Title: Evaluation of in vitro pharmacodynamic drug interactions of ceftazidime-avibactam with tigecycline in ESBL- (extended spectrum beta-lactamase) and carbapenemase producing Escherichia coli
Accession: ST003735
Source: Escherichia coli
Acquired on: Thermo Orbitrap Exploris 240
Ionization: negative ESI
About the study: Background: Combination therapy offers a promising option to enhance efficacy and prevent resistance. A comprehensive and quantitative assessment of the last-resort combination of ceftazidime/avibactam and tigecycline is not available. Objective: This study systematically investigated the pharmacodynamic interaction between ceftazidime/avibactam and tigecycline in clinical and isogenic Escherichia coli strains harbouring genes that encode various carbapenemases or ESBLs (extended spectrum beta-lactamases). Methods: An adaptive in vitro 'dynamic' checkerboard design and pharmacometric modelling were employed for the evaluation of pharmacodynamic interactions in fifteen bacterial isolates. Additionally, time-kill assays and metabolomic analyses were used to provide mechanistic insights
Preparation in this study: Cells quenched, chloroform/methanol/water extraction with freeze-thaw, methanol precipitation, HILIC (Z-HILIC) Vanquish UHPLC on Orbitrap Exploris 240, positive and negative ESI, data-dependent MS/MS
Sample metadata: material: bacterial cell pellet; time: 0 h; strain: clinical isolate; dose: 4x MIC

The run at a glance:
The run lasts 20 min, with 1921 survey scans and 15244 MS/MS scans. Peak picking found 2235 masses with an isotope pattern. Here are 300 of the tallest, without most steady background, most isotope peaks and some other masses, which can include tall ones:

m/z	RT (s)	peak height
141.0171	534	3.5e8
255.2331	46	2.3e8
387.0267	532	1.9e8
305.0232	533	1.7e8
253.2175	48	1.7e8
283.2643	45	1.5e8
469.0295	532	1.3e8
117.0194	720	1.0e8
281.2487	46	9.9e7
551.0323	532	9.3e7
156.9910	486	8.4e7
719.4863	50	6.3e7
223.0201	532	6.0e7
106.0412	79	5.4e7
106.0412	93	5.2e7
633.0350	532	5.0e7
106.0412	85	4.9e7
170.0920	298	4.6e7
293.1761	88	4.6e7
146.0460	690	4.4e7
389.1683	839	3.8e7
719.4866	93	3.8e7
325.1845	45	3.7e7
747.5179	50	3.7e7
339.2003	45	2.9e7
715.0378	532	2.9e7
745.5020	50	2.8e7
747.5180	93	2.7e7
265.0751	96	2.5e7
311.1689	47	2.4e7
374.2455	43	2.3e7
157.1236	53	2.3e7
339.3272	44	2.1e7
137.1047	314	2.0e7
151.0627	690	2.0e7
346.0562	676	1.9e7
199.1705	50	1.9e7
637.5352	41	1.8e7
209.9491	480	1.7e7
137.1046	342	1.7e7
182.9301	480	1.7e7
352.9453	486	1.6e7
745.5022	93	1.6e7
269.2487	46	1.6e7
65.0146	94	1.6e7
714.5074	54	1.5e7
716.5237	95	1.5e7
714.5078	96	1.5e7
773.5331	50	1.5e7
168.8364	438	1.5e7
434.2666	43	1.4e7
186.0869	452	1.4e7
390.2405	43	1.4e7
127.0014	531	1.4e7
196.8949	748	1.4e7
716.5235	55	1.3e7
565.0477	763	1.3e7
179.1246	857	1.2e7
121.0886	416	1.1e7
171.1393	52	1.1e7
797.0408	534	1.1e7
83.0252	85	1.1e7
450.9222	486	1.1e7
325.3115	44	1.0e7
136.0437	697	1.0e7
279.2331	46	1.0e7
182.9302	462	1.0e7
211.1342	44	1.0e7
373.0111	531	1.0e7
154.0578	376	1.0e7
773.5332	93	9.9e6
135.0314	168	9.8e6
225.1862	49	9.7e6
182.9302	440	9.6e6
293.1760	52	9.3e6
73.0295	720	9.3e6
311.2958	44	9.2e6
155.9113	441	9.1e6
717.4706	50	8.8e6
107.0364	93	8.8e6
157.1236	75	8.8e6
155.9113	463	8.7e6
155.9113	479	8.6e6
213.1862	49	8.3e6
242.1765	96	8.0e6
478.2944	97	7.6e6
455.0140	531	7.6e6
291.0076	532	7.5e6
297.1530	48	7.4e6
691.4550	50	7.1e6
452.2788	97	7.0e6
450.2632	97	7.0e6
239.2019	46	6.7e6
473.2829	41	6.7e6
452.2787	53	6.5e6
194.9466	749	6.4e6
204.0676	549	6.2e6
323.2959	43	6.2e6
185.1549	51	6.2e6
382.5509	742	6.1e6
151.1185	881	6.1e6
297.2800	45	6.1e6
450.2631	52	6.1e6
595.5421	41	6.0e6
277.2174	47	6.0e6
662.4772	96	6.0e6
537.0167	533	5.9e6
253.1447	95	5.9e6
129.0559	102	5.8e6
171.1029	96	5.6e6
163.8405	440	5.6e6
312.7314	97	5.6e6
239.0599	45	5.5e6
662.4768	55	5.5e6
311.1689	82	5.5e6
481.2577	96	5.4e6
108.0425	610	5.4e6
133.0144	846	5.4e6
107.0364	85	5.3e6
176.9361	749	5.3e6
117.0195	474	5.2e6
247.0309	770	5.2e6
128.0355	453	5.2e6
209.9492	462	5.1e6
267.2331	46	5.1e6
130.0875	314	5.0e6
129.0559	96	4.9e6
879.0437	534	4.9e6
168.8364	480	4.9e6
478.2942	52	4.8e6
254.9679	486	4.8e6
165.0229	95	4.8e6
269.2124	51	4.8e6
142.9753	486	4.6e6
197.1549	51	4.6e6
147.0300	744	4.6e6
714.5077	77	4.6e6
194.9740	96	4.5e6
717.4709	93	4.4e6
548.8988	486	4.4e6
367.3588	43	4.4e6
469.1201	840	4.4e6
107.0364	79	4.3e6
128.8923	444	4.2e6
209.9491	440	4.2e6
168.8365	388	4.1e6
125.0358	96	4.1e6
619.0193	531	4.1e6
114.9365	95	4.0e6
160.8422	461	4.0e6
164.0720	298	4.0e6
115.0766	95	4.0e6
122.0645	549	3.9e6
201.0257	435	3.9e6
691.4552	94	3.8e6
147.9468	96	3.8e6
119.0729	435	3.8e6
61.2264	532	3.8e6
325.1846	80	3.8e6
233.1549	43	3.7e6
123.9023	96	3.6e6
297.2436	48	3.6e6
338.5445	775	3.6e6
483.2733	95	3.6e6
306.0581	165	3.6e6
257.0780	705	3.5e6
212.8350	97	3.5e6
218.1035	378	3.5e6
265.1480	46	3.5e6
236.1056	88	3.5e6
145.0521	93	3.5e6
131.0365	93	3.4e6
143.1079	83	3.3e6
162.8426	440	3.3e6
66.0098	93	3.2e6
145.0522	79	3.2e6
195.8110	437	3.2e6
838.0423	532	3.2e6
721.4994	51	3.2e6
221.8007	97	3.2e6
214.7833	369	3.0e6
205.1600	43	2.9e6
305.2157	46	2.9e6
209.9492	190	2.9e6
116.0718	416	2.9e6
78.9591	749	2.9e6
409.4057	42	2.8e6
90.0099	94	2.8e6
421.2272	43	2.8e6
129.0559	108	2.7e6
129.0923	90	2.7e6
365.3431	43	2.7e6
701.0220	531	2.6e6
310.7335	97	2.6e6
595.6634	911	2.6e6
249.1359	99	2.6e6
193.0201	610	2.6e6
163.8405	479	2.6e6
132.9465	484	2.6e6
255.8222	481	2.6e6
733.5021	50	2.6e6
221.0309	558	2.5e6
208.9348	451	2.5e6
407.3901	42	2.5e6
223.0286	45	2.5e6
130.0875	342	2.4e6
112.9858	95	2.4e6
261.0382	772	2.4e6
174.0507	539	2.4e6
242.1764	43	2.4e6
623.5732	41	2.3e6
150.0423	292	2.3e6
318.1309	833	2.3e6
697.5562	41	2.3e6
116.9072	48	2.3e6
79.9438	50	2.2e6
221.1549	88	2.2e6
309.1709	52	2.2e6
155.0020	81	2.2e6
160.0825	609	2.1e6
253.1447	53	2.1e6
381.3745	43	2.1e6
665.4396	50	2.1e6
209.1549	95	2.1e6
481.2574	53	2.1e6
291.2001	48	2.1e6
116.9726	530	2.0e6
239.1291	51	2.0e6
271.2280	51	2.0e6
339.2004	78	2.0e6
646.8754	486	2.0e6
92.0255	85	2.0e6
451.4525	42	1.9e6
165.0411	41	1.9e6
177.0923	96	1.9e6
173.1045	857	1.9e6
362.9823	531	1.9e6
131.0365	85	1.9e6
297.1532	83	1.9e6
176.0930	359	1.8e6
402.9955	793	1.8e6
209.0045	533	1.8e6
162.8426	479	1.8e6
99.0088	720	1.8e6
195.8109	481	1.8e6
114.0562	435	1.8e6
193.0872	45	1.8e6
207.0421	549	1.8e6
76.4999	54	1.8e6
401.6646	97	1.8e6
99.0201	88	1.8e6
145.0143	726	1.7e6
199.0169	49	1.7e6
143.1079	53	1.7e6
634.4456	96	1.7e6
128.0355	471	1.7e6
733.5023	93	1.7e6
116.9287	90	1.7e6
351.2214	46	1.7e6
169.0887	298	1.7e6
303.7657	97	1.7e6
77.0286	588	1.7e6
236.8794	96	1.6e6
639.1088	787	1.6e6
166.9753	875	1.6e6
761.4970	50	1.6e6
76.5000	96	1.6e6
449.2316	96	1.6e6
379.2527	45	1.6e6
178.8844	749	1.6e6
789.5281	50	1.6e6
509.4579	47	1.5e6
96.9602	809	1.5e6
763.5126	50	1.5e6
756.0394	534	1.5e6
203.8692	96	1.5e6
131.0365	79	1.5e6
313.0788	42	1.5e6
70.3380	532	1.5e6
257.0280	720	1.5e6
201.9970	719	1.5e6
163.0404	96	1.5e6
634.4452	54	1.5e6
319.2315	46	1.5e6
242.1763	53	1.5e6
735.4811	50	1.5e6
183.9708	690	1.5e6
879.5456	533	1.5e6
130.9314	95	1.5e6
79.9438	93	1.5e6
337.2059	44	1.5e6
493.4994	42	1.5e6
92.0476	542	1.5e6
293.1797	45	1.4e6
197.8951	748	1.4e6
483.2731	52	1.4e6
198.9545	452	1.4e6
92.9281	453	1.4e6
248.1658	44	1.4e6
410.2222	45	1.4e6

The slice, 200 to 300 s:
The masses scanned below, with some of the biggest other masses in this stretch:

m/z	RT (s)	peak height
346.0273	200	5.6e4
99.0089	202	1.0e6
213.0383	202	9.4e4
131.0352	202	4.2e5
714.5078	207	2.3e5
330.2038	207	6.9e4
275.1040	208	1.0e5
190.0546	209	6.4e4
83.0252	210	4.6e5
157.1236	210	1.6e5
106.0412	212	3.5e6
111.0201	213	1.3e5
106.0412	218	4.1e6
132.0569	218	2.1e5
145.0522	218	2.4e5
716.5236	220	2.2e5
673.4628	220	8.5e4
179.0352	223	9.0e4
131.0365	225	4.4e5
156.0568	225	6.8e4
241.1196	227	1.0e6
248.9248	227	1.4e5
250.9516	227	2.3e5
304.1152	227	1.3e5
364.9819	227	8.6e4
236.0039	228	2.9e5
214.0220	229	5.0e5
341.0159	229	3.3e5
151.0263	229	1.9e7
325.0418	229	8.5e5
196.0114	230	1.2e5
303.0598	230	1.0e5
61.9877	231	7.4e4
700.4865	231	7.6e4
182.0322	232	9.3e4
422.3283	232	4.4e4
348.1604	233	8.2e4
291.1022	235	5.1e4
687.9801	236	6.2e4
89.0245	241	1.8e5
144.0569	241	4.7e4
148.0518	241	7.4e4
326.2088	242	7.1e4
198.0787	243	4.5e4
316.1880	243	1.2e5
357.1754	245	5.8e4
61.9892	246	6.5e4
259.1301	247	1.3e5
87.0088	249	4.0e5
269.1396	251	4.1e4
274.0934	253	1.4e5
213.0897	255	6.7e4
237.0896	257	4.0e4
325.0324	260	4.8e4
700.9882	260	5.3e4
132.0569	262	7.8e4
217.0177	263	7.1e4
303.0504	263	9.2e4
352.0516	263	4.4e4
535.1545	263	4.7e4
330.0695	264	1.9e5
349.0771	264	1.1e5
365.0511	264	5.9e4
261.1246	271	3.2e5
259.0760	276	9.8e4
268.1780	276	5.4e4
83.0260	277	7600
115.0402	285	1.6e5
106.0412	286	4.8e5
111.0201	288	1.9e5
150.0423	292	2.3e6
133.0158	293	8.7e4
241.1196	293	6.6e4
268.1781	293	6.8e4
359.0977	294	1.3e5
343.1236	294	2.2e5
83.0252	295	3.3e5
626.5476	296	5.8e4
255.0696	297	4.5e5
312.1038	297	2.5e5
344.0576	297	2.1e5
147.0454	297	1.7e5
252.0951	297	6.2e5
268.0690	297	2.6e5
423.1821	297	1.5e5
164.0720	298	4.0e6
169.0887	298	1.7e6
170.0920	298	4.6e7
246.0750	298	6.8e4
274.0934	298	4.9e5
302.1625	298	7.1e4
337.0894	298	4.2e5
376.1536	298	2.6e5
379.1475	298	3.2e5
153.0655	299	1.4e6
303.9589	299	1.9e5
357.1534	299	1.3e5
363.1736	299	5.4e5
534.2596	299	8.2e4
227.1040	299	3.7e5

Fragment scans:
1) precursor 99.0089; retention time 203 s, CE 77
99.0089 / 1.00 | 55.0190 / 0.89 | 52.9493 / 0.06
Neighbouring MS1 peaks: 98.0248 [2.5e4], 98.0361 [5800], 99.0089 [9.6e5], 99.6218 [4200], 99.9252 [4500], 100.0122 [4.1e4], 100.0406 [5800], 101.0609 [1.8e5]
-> Likely formula C4H4O3 ([M-H]-, ion C4H3O3-).
Structure candidates for C4H4O3 [M-H]-, most likely first:
  Succinic anhydride, O=C1CCC(=O)O1 16%
  O=C(O)C1=CC1O (in silico) 3%
  O=C(O)C1C2OC21 (in silico) 3%
  none of these 78%
Fragment ions:
  99.0089 precursor
  55.0190 C3H3O- loss of CO2

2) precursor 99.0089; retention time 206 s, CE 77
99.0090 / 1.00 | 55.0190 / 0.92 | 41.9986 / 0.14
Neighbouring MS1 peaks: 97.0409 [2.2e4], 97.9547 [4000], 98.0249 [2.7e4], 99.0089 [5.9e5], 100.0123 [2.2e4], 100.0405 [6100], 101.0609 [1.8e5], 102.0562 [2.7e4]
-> Likely formula C4H4O3 ([M-H]-, ion C4H3O3-).
Structure candidates for C4H4O3 [M-H]-, most likely first:
  Succinic anhydride, O=C1CCC(=O)O1 33%
  4-oxobut-3-enoic acid, O=C=CCC(=O)O 5%
  3-methyloxirene-2-carboxylic acid, CC1=C(C(=O)O)O1 4%
  2H-oxete-3-carboxylic acid, O=C(O)C1=COC1 4%
  none of these 54%
Fragment ions:
  99.0090 precursor
  55.0190 C3H3O- loss of CO2

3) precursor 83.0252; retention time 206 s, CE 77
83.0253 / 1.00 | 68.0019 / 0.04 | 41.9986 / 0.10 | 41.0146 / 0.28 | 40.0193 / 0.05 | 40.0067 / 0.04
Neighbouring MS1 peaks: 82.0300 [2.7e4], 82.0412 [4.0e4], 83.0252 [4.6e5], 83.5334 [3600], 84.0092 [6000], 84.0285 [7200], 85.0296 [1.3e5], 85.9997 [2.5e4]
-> Likely formula C3H4N2O ([M-H]-, ion C3H3N2O-).
Structure candidates for C3H4N2O [M-H]-, most likely first:
  N-cyanoacetamide, CC(=O)NC#N 25%
  none of these 75%
Fragment ions:
  83.0253 precursor
  68.0019 C2N2O-•
  41.9986 CNO- loss of C2H3N
  40.0193 C2H2N- loss of HNCO

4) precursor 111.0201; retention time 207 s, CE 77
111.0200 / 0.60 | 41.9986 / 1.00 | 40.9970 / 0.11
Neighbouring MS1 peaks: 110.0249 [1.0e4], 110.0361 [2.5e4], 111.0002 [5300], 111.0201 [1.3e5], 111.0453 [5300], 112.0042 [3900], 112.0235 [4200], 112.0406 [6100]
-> Composition C4H3N2O2-; not identified further.
Fragment ions:
  111.0200 precursor
  41.9986 CNO- loss of C3H3NO

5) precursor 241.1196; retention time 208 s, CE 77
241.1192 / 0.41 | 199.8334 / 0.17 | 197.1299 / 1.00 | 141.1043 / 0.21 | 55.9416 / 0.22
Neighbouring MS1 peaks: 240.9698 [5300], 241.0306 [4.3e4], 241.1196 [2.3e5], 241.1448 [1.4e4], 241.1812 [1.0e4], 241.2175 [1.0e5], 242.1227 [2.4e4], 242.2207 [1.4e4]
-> Likely formula C11H18N2O4 ([M-H]-, ion C11H17N2O4-).
Structure candidates for C11H18N2O4 [M-H]-, most likely first:
  PyroglutamylIsoleucine, CCC(C)C(NC(=O)C1CCC(=O)N1)C(=O)O 47%
  Pyroglutamylleucine, CC(C)CC(NC(=O)C1CCC(=O)N1)C(=O)O 10%
  CC=C(NC(=O)C(NC=O)C(C)CC)C(=O)O (in silico) 6%
  none of these 37%
Fragment ions:
  241.1192 precursor
  197.1299 C10H17N2O2- loss of CO2
  141.1043 C7H13N2O-

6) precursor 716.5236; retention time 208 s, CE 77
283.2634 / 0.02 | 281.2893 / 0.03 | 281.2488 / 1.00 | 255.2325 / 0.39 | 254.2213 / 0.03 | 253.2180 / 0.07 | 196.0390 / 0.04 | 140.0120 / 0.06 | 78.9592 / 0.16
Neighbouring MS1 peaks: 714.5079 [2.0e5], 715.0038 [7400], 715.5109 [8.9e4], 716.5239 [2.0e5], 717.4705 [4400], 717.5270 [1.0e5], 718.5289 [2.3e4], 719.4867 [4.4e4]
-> Fragments are those of a phosphatidylethanolamine. Mass fits PE 16:0_18:1, C39H76NO8P, as [M-H]-.
Fragment ions:
  281.2488 C18H33O2-
  255.2325 C16H31O2-
  253.2180 C16H29O2-
  140.0120 C2H7NO4P-
  78.9592 O3P-

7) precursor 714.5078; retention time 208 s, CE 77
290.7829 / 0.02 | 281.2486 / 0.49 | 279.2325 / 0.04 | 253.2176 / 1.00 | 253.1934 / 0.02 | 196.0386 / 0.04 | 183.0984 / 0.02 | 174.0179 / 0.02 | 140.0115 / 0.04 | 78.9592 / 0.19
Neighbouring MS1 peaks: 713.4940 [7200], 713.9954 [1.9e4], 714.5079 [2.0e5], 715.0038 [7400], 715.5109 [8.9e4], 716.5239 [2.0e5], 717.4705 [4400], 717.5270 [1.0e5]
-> The fragments point to phosphatidylethanolamine: PE 16:1_18:1, C39H74NO8P, [M-H]-.
Fragment ions:
  281.2486 C18H33O2-
  253.2176 C16H29O2-
  78.9592 O3P-

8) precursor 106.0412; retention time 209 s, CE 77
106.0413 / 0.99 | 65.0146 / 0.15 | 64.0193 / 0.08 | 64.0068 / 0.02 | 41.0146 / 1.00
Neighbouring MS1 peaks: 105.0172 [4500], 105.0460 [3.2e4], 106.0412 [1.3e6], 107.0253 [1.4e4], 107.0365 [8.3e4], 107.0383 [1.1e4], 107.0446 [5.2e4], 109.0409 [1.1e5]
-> Composition C5H4N3-; not identified further.
Fragment ions:
  106.0413 precursor
  65.0146 C3HN2- loss of C2H3N
  64.0193 C4H2N- loss of CH2N2

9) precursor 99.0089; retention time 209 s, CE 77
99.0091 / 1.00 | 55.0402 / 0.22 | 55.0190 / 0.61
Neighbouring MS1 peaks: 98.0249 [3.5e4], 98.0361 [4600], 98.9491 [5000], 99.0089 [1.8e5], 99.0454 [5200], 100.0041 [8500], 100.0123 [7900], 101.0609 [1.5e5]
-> Likely formula C4H4O3 ([M-H]-, ion C4H3O3-).
Structure candidates for C4H4O3 [M-H]-, most likely first:
  Succinic anhydride, O=C1CCC(=O)O1 8%
  O=C(O)C1=CC1O (in silico) 3%
  none of these 89%
Fragment ions:
  99.0091 precursor
  55.0190 C3H3O- loss of CO2

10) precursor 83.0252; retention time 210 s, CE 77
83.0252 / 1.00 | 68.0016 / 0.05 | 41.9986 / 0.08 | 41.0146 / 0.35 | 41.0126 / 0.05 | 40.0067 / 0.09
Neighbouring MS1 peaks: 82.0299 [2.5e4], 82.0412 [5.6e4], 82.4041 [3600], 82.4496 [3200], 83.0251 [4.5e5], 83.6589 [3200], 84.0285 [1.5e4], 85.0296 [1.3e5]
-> Likely formula C3H4N2O ([M-H]-, ion C3H3N2O-).
Fragment ions:
  83.0252 precursor
  68.0016 C2N2O-•
  41.9986 CNO- loss of C2H3N

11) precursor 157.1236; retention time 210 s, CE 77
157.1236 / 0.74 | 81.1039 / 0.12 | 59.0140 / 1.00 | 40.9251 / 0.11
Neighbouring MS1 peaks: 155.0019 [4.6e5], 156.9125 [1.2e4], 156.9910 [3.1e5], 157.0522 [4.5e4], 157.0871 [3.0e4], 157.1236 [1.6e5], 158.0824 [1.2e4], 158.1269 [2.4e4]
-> Likely formula C9H18O2 ([M-H]-, ion C9H17O2-).
Structure candidates for C9H18O2 [M-H]-, most likely first:
  Heptyl acetate, CCCCCCCOC(C)=O 34%
  none of these 66%
Fragment ions:
  157.1236 precursor
  59.0140 C2H3O2- loss of C7H14

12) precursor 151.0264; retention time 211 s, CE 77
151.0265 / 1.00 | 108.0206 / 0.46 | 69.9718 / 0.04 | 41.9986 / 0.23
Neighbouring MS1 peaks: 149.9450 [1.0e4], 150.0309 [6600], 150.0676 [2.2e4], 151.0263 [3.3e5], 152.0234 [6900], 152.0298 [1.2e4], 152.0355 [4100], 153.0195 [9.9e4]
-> Composition C5H3N4O2-; not identified further.
Fragment ions:
  151.0265 precursor
  108.0206 C4H2N3O- loss of HNCO
  41.9986 CNO-

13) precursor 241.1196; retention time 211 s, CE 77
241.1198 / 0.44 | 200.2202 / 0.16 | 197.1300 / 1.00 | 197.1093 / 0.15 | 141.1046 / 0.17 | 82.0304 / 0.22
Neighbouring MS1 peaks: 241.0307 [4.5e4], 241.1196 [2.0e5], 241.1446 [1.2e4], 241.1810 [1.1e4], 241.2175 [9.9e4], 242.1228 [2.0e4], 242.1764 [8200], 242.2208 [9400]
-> Likely formula C11H18N2O4 ([M-H]-, ion C11H17N2O4-).
Structure candidates for C11H18N2O4 [M-H]-, most likely first:
  Pyroglutamylleucine, CC(C)CC(NC(=O)C1CCC(=O)N1)C(=O)O 37%
  PyroglutamylIsoleucine, CCC(C)C(NC(=O)C1CCC(=O)N1)C(=O)O 20%
  none of these 43%
Fragment ions:
  241.1198 precursor
  197.1300 C10H17N2O2- loss of CO2
  82.0304 C4H4NO-

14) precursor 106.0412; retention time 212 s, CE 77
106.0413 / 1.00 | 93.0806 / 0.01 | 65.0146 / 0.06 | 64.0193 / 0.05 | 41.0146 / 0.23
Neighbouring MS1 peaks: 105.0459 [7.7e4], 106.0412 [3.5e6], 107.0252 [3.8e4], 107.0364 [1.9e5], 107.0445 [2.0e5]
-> Composition C5H4N3-; not identified further.
Fragment ions:
  106.0413 precursor
  65.0146 C3HN2- loss of C2H3N
  64.0193 C4H2N- loss of CH2N2

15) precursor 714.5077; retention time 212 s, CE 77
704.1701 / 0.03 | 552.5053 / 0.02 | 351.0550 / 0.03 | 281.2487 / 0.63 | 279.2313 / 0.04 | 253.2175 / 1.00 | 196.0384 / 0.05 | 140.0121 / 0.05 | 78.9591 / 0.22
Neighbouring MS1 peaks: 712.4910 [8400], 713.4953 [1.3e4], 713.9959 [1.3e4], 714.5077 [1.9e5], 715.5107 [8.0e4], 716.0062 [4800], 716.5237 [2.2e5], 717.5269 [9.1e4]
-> Level 3: PE 16:1_18:1 | C39H74NO8P | [M-H]-.
Fragment ions:
  281.2487 C18H33O2-
  253.2175 C16H29O2-
  196.0384 C5H11NO5P-
  140.0121 C2H7NO4P-
  78.9591 O3P-

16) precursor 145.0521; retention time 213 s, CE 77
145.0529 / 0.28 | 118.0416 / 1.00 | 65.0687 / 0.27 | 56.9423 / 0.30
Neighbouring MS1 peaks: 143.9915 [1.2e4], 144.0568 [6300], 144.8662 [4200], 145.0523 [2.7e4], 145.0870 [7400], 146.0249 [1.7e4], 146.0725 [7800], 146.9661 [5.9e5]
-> Composition C7H5N4-; not identified further.
Fragment ions:
  145.0529 precursor
  118.0416 C6H4N3- loss of HCN

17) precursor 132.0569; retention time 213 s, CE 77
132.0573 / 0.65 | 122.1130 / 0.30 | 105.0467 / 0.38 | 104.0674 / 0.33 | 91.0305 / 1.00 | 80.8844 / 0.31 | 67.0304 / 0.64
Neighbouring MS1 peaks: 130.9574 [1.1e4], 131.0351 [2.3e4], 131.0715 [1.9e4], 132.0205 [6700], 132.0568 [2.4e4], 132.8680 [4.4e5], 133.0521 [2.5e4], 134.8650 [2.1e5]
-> Likely formula C7H7N3 ([M-H]-, ion C7H6N3-).
Structure candidates for C7H7N3 [M-H]-, most likely first:
  4-(1H-imidazol-5-yl)but-3-enenitrile, N#CCC=Cc1cnc[nH]1 5%
  3-(cyanomethyl)pentanedinitrile, N#CCC(CC#N)CC#N 5%
  1-(1H-pyrrol-2-yl)imidazole, c1c[nH]c(-n2ccnc2)c1 4%
  none of these 86%
Fragment ions:
  132.0573 precursor
  105.0467 C6H5N2- loss of HCN
  91.0305 C5H3N2- loss of C2H3N
  67.0304 C3H3N2- loss of C4H3N

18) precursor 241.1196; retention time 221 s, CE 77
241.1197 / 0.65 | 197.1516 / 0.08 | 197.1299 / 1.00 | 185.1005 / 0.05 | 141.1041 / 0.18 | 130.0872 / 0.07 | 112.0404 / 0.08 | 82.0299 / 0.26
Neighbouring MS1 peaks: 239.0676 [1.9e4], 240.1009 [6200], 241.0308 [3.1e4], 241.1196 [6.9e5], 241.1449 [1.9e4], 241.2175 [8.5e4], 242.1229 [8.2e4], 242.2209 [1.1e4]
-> Likely formula C11H18N2O4 ([M-H]-, ion C11H17N2O4-).
Structure candidates for C11H18N2O4 [M-H]-, most likely first:
  Pyroglutamylleucine, CC(C)CC(NC(=O)C1CCC(=O)N1)C(=O)O 41%
  PyroglutamylIsoleucine, CCC(C)C(NC(=O)C1CCC(=O)N1)C(=O)O 28%
  2-[(5-oxopyrrolidine-2-carbonyl)amino]hexanoic acid, CCCCC(NC(=O)C1CCC(=O)N1)C(=O)O 5%
  none of these 26%
Fragment ions:
  241.1197 precursor
  197.1299 C10H17N2O2- loss of CO2
  141.1041 C7H13N2O-
  130.0872 C6H12NO2-
  112.0404 C5H6NO2-
  82.0299 C4H4NO-

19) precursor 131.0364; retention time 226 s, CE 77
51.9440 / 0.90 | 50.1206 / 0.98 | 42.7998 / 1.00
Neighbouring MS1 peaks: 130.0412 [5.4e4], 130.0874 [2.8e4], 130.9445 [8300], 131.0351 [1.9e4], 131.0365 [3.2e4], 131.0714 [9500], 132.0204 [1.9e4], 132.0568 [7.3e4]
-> Ion formula probably C6H3N4-. Another ion of the same compound would help confirm this. Much of the strong signal is not assigned to this ion. The spectrum may be mixed.

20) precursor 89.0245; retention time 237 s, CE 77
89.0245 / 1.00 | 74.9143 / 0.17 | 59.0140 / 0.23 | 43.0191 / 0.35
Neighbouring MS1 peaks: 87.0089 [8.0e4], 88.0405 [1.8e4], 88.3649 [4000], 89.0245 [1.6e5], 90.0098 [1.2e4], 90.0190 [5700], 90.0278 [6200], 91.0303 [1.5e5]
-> Composition C3H5O3-; not identified further.
Fragment ions:
  89.0245 precursor
  59.0140 C2H3O2- loss of CH2O
  43.0191 C2H3O- loss of CH2O2

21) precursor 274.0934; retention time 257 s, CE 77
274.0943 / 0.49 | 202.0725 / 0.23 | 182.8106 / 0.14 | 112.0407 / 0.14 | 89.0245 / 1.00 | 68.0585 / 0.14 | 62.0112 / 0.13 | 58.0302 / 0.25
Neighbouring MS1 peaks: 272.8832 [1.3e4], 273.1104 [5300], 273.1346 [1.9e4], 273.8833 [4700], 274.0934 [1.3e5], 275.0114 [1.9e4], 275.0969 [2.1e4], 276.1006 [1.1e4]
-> Composition C11H16NO7-; not identified further.
Fragment ions:
  274.0943 precursor
  202.0725 C8H12NO5- loss of C3H4O2
  112.0407 C5H6NO2-
  89.0245 C3H5O3-
  58.0302 C2H4NO-

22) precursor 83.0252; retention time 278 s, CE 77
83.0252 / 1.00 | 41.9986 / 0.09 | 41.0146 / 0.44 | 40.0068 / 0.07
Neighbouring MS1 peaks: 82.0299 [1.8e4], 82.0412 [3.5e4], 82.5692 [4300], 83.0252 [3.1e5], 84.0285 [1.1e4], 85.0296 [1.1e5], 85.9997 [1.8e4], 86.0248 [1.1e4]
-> Likely formula C3H4N2O ([M-H]-, ion C3H3N2O-).
Structure candidates for C3H4N2O [M-H]-, most likely first:
  N-cyanoacetamide, CC(=O)NC#N 25%
  none of these 75%
Fragment ions:
  83.0252 precursor
  41.9986 CNO- loss of C2H3N

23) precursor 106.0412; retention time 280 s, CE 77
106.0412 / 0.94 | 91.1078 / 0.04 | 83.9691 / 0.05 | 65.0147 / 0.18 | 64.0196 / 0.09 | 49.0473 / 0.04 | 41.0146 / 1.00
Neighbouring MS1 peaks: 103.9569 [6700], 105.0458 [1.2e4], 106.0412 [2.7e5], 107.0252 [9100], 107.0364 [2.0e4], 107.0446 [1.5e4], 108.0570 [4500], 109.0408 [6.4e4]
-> Likely formula C5H5N3 ([M-H]-, ion C5H4N3-).
Structure candidates for C5H5N3 [M-H]-, most likely first:
  5-ethynyl-1H-imidazol-2-amine, C#Cc1cnc(N)[nH]1 11%
  CC(CC#N)=NC#N (in silico) 4%
  none of these 85%
Fragment ions:
  106.0412 precursor
  65.0147 C3HN2- loss of C2H3N
  64.0196 C4H2N- loss of CH2N2

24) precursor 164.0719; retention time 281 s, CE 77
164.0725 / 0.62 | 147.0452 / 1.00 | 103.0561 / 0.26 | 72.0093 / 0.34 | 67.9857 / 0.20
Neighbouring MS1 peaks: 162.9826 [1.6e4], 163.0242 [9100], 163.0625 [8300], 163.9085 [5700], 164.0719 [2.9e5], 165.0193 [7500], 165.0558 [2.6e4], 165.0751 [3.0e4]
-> [M-H]- of C9H11NO2: Phenylalanine, NC(Cc1ccccc1)C(=O)O.
Structure candidates for C9H11NO2 [M-H]-, most likely first:
  Phenylalanine, NC(Cc1ccccc1)C(=O)O 95%
  none of these 5%
Fragment ions:
  164.0725 precursor
  147.0452 C9H7O2- loss of NH3
  103.0561 C8H7- loss of CH3NO2
  72.0093 C2H2NO2- loss of C7H8

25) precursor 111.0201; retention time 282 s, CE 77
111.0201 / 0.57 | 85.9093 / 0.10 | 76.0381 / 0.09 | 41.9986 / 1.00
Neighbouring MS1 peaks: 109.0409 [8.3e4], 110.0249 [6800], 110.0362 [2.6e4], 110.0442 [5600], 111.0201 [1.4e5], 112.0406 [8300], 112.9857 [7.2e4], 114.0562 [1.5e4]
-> Composition C4H3N2O2-; not identified further.
Fragment ions:
  111.0201 precursor
  41.9986 CNO- loss of C3H3NO

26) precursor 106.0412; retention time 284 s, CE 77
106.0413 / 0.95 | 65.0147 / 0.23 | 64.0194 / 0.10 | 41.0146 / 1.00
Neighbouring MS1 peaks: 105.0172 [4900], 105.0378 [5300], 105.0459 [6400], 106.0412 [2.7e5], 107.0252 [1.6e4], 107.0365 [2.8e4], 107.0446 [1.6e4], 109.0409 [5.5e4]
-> Likely formula C5H5N3 ([M-H]-, ion C5H4N3-).
Structure candidates for C5H5N3 [M-H]-, most likely first:
  5-ethynyl-1H-imidazol-2-amine, C#Cc1cnc(N)[nH]1 11%
  CC(CC#N)=NC#N (in silico) 4%
  none of these 85%
Fragment ions:
  106.0413 precursor
  65.0147 C3HN2- loss of C2H3N
  64.0194 C4H2N- loss of CH2N2

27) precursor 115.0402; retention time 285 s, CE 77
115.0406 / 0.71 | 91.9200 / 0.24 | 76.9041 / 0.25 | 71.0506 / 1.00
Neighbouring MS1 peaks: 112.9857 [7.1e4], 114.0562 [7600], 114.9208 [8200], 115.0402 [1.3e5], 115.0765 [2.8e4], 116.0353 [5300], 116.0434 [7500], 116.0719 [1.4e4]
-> Likely formula C5H8O3 ([M-H]-, ion C5H7O3-).
Fragment ions:
  115.0406 precursor
  71.0506 C4H7O- loss of CO2

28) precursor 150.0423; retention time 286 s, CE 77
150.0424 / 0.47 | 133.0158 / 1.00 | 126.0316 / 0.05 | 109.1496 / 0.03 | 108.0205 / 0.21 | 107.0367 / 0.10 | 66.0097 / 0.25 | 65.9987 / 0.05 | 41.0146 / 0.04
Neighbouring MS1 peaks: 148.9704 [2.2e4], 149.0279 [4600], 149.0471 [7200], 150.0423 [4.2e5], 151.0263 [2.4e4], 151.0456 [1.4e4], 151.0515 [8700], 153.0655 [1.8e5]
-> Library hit: guanine; C5H5N5O; [M-H]-; Nc1nc(=O)c2[nH]cnc2[nH]1.
Fragment ions:
  150.0424 precursor
  108.0205 C4H2N3O- loss of CH2N2
  107.0367 C4H3N4- loss of HNCO

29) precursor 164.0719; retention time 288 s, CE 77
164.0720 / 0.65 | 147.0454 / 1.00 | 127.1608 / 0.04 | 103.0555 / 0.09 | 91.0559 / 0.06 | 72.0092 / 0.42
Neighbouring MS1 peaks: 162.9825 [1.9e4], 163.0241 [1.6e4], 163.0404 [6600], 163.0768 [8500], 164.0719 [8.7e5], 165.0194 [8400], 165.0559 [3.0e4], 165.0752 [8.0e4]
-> [M-H]- of C9H11NO2: Phenylalanine, NC(Cc1ccccc1)C(=O)O.
Structure candidates for C9H11NO2 [M-H]-, most likely first:
  Phenylalanine, NC(Cc1ccccc1)C(=O)O 97%
  none of these 3%
Fragment ions:
  164.0720 precursor
  147.0454 C9H7O2- loss of NH3
  103.0555 C8H7- loss of CH3NO2
  91.0559 C7H7- (piece *Cc1ccccc1)
  72.0092 C2H2NO2- loss of C7H8

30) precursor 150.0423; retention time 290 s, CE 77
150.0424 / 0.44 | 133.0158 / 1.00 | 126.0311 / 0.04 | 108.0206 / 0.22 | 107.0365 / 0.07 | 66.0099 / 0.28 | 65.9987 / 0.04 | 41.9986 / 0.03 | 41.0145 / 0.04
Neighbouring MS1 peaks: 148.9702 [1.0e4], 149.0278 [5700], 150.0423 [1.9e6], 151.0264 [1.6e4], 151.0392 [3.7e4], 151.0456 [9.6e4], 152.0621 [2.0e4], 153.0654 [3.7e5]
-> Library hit: guanine; C5H5N5O; [M-H]-; Nc1nc(=O)c2[nH]cnc2[nH]1.
Fragment ions:
  150.0424 precursor
  108.0206 C4H2N3O- loss of CH2N2
  107.0365 C4H3N4- loss of HNCO

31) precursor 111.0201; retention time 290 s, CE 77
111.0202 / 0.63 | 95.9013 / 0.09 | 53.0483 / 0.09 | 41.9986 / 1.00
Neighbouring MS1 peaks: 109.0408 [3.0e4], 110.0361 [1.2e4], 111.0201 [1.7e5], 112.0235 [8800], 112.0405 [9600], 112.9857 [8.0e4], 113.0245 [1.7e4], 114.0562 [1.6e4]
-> Composition C4H3N2O2-; not identified further.
Fragment ions:
  111.0202 precursor
  41.9986 CNO- loss of C3H3NO

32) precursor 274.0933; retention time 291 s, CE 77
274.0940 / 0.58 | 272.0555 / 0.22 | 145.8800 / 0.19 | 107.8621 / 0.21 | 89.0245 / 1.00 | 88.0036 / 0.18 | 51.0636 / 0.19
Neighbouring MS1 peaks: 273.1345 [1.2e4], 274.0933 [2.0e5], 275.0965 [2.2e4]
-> Composition C11H16NO7-; not identified further.
Structure candidates for C11H17NO7 [M-H]-, most likely first:
  CC(O)=NC1C2OCC(O2)C(O)C1OC(C)C(=O)O 46%
  CC(=O)NC1C2COC(O2)C(O)C1OC(C)C(=O)O 6%
  none of these 48%
Fragment ions:
  274.0940 precursor
  89.0245 C3H5O3-
  88.0036 C2H2NO3-

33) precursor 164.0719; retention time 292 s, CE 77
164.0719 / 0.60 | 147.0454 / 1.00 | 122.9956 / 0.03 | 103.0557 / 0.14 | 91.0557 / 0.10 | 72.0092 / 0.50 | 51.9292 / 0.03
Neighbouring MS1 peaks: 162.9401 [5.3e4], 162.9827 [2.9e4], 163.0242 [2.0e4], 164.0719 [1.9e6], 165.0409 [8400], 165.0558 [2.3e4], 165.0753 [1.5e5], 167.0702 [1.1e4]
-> [M-H]- of C9H11NO2: Phenylalanine, NC(Cc1ccccc1)C(=O)O. Likely class: Carboxylic acids and derivatives.
Structure candidates for C9H11NO2 [M-H]-, most likely first:
  Phenylalanine, NC(Cc1ccccc1)C(=O)O 97%
  none of these 3%
Fragment ions:
  164.0719 precursor
  147.0454 C9H7O2- loss of NH3
  103.0557 C8H7- loss of CH3NO2
  91.0557 C7H7- (piece *Cc1ccccc1)
  72.0092 C2H2NO2- loss of C7H8

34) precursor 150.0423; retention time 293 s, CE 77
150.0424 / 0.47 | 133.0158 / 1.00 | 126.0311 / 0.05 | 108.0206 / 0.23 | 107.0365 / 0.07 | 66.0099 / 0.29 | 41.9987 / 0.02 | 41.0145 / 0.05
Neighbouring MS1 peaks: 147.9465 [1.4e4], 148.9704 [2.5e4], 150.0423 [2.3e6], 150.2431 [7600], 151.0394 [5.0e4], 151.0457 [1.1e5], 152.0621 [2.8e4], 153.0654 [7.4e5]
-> Neutral formula C5H5N5O ([M-H]-); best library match guanine, SMILES Nc1nc(=O)c2[nH]cnc2[nH]1.
Fragment ions:
  150.0424 precursor
  108.0206 C4H2N3O- loss of CH2N2
  107.0365 C4H3N4- loss of HNCO

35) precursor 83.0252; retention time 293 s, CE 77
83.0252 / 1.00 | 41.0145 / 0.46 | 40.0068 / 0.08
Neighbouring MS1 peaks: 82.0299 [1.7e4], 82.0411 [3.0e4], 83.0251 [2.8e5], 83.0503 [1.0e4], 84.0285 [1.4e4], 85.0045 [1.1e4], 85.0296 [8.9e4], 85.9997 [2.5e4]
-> Likely formula C3H4N2O ([M-H]-, ion C3H3N2O-).
Structure candidates for C3H4N2O [M-H]-, most likely first:
  N-cyanoacetamide, CC(=O)NC#N 45%
  none of these 55%

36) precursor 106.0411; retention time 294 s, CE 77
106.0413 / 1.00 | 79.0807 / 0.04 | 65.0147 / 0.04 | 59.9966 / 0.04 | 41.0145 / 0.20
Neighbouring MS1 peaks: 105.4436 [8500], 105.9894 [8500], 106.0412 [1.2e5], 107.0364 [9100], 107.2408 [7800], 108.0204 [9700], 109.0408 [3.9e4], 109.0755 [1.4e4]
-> Likely formula C5H5N3 ([M-H]-, ion C5H4N3-).
Fragment ions:
  106.0413 precursor
  65.0147 C3HN2- loss of C2H3N

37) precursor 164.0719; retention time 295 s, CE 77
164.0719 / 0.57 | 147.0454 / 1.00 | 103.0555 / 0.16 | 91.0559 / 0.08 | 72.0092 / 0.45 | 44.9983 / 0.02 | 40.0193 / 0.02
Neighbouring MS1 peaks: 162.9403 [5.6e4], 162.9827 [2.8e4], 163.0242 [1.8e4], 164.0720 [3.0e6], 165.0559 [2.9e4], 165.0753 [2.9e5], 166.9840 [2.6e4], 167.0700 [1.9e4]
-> [M-H]- of C9H11NO2: Phenylalanine, NC(Cc1ccccc1)C(=O)O.
Structure candidates for C9H11NO2 [M-H]-, most likely first:
  Phenylalanine, NC(Cc1ccccc1)C(=O)O 97%
  none of these 3%
Fragment ions:
  164.0719 precursor
  147.0454 C9H7O2- loss of NH3
  103.0555 C8H7- loss of CH3NO2
  91.0559 C7H7- (piece *Cc1ccccc1)
  72.0092 C2H2NO2- loss of C7H8

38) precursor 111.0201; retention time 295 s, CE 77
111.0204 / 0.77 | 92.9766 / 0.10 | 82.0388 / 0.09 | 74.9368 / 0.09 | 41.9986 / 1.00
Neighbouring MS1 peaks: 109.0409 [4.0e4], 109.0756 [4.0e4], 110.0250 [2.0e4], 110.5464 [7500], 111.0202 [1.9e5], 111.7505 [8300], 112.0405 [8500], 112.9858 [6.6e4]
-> Composition C4H3N2O2-; not identified further.
Fragment ions:
  111.0204 precursor
  41.9986 CNO- loss of C3H3NO

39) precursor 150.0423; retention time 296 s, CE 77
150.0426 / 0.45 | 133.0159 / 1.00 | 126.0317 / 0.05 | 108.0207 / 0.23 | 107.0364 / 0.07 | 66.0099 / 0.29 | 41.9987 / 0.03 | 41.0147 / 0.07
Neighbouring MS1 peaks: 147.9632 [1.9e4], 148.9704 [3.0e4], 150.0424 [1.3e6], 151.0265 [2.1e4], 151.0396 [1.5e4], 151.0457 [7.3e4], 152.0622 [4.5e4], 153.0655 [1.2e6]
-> [M-H]-, C5H5N5O, Nc1nc(=O)c2[nH]cnc2[nH]1, guanine [level 2].
Fragment ions:
  150.0426 precursor
  108.0207 C4H2N3O- loss of CH2N2
  107.0364 C4H3N4- loss of HNCO

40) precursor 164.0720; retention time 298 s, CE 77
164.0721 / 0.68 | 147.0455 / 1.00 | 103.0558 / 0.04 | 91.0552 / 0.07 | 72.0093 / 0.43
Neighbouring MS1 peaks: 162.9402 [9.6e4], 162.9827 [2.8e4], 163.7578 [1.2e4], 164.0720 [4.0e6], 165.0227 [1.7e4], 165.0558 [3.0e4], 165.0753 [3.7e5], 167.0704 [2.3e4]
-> [M-H]- of C9H11NO2: Phenylalanine, NC(Cc1ccccc1)C(=O)O.
Structure candidates for C9H11NO2 [M-H]-, most likely first:
  Phenylalanine, NC(Cc1ccccc1)C(=O)O 97%
  none of these 3%
Fragment ions:
  164.0721 precursor
  147.0455 C9H7O2- loss of NH3
  103.0558 C8H7- loss of CH3NO2
  91.0552 C7H7- (piece *Cc1ccccc1)
  72.0093 C2H2NO2- loss of C7H8

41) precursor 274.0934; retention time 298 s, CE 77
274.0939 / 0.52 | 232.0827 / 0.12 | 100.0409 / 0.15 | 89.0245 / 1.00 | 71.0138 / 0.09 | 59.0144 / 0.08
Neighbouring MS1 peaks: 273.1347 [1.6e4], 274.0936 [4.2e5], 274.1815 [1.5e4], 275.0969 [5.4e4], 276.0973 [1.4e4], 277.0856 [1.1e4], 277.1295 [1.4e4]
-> Likely formula C11H17NO7 ([M-H]-, ion C11H16NO7-).
Structure candidates for C11H17NO7 [M-H]-, most likely first:
  CC(O)=NC1C2OCC(O2)C(O)C1OC(C)C(=O)O 43%
  CC(=O)NC1C2COC(O2)C(O)C1OC(C)C(=O)O 6%
  none of these 51%
Fragment ions:
  274.0939 precursor
  232.0827 C9H14NO6- loss of C2H2O
  100.0409 C4H6NO2-
  89.0245 C3H5O3-
  71.0138 C3H3O2-
  59.0144 C2H3O2-

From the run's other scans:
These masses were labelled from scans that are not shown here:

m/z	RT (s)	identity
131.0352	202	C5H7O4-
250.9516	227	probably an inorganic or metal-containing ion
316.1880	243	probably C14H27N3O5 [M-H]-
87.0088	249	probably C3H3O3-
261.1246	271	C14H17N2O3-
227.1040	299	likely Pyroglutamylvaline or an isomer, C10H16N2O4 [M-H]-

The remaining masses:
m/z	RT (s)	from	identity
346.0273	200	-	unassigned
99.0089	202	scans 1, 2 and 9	probably C4H4O3 [M-H]-
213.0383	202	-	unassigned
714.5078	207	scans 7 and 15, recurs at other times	PE 16:1_18:1, C39H74NO8P [M-H]- (perhaps background, or a peak's tail)
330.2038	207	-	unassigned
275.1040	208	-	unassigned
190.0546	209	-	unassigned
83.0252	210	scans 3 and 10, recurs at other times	probably C3H4N2O [M-H]- (perhaps background, or a peak's tail)
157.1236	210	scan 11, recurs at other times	probably C9H18O2 [M-H]- (perhaps background, or a peak's tail)
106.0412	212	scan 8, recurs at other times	C5H4N3- (perhaps background, or a peak's tail)
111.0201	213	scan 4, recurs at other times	C4H3N2O2- (perhaps background, or a peak's tail)
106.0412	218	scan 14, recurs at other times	C5H4N3- (perhaps background, or a peak's tail)
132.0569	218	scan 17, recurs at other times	probably C7H7N3 [M-H]- (perhaps background, or a peak's tail)
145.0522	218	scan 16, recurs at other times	C7H5N4- (perhaps background, or a peak's tail)
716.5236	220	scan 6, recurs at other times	PE 16:0_18:1, C39H76NO8P [M-H]- (perhaps background, or a peak's tail)
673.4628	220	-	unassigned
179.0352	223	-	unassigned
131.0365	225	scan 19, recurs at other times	tentatively C6H3N4- (the spectrum may be mixed) (perhaps background, or a peak's tail)
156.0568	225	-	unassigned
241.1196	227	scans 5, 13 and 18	probably C11H18N2O4 [M-H]-
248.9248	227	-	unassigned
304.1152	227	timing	probably [M+NO3]- of the molecule that gives 241.1196 (C11H18N2O4)
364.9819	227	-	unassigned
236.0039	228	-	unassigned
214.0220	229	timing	probably [M+NO3]- of the molecule that gives 151.0263 (C5H4N4O2)
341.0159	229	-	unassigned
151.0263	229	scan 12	C5H3N4O2-, which with 214.0220, 303.0598 and 325.0418 fits [M-H]- of C5H4N4O2
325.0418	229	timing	probably [2M+Na-2H]- of the molecule that gives 151.0263 (C5H4N4O2)
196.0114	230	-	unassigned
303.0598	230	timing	probably [2M-H]- of the molecule that gives 151.0263 (C5H4N4O2)
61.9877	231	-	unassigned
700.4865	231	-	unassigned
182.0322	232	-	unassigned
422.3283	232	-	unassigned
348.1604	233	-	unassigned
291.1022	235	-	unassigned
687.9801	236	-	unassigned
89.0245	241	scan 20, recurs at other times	C3H5O3- (perhaps background, or a peak's tail)
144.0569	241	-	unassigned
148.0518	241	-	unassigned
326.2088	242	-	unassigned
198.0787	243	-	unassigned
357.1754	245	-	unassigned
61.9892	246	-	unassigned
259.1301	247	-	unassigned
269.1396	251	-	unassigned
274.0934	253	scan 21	C11H16NO7-
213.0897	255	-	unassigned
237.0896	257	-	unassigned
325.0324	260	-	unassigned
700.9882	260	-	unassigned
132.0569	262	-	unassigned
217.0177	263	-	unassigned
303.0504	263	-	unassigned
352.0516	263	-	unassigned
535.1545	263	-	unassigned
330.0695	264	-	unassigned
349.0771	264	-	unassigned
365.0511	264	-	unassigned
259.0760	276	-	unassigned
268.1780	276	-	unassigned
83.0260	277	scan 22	probably C3H4N2O [M-H]-
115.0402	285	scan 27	probably C5H8O3 [M-H]-
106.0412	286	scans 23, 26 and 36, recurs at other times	probably C5H5N3 [M-H]- (perhaps background, or a peak's tail)
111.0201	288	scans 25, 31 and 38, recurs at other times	C4H3N2O2- (perhaps background, or a peak's tail)
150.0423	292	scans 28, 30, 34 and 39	putatively guanine, C5H5N5O [M-H]-
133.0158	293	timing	probably an in-source fragment of the molecule that gives 150.0423 (putatively guanine)
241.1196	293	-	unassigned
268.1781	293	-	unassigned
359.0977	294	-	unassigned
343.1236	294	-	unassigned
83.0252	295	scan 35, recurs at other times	probably C3H4N2O [M-H]- (perhaps background, or a peak's tail)
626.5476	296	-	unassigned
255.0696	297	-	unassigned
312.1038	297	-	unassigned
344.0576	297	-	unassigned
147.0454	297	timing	probably an in-source fragment of the molecule that gives 164.0720 (Phenylalanine)
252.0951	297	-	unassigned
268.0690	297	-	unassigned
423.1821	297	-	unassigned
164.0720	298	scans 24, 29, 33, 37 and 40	Phenylalanine, C9H11NO2 [M-H]-
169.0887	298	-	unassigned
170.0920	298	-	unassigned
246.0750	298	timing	probably [M-H+CH3COONa]- of the molecule that gives 164.0720 (Phenylalanine)
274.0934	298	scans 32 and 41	probably C11H17NO7 [M-H]-
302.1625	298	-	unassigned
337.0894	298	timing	probably [M+NO3]- of the molecule that gives 274.0934 (C11H17NO7)
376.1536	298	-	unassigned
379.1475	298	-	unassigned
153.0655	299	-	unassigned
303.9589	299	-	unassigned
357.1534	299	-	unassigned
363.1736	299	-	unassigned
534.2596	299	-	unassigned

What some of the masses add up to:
- At 227 s, 2 masses probably come from one molecule, C11H18N2O4: 241.1196 [M-H]- and 304.1152 [M+NO3]-.
- At 229 s, 4 masses probably come from one molecule, C5H4N4O2: 151.0263 [M-H]-, 214.0220 [M+NO3]-, 303.0598 [2M-H]- and 325.0418 [2M+Na-2H]-.
- At 292 s, 2 masses probably come from one molecule, putatively guanine (C5H5N5O): 150.0423 [M-H]- and 133.0158 fragment.
- At 298 s, 3 masses probably come from one molecule, Phenylalanine (C9H11NO2): 164.0720 [M-H]-, 246.0750 [M-H+CH3COONa]- and 147.0454 fragment.
- At 298 s, 2 masses probably come from one molecule, C11H17NO7: 274.0934 [M-H]- and 337.0894 [M+NO3]-.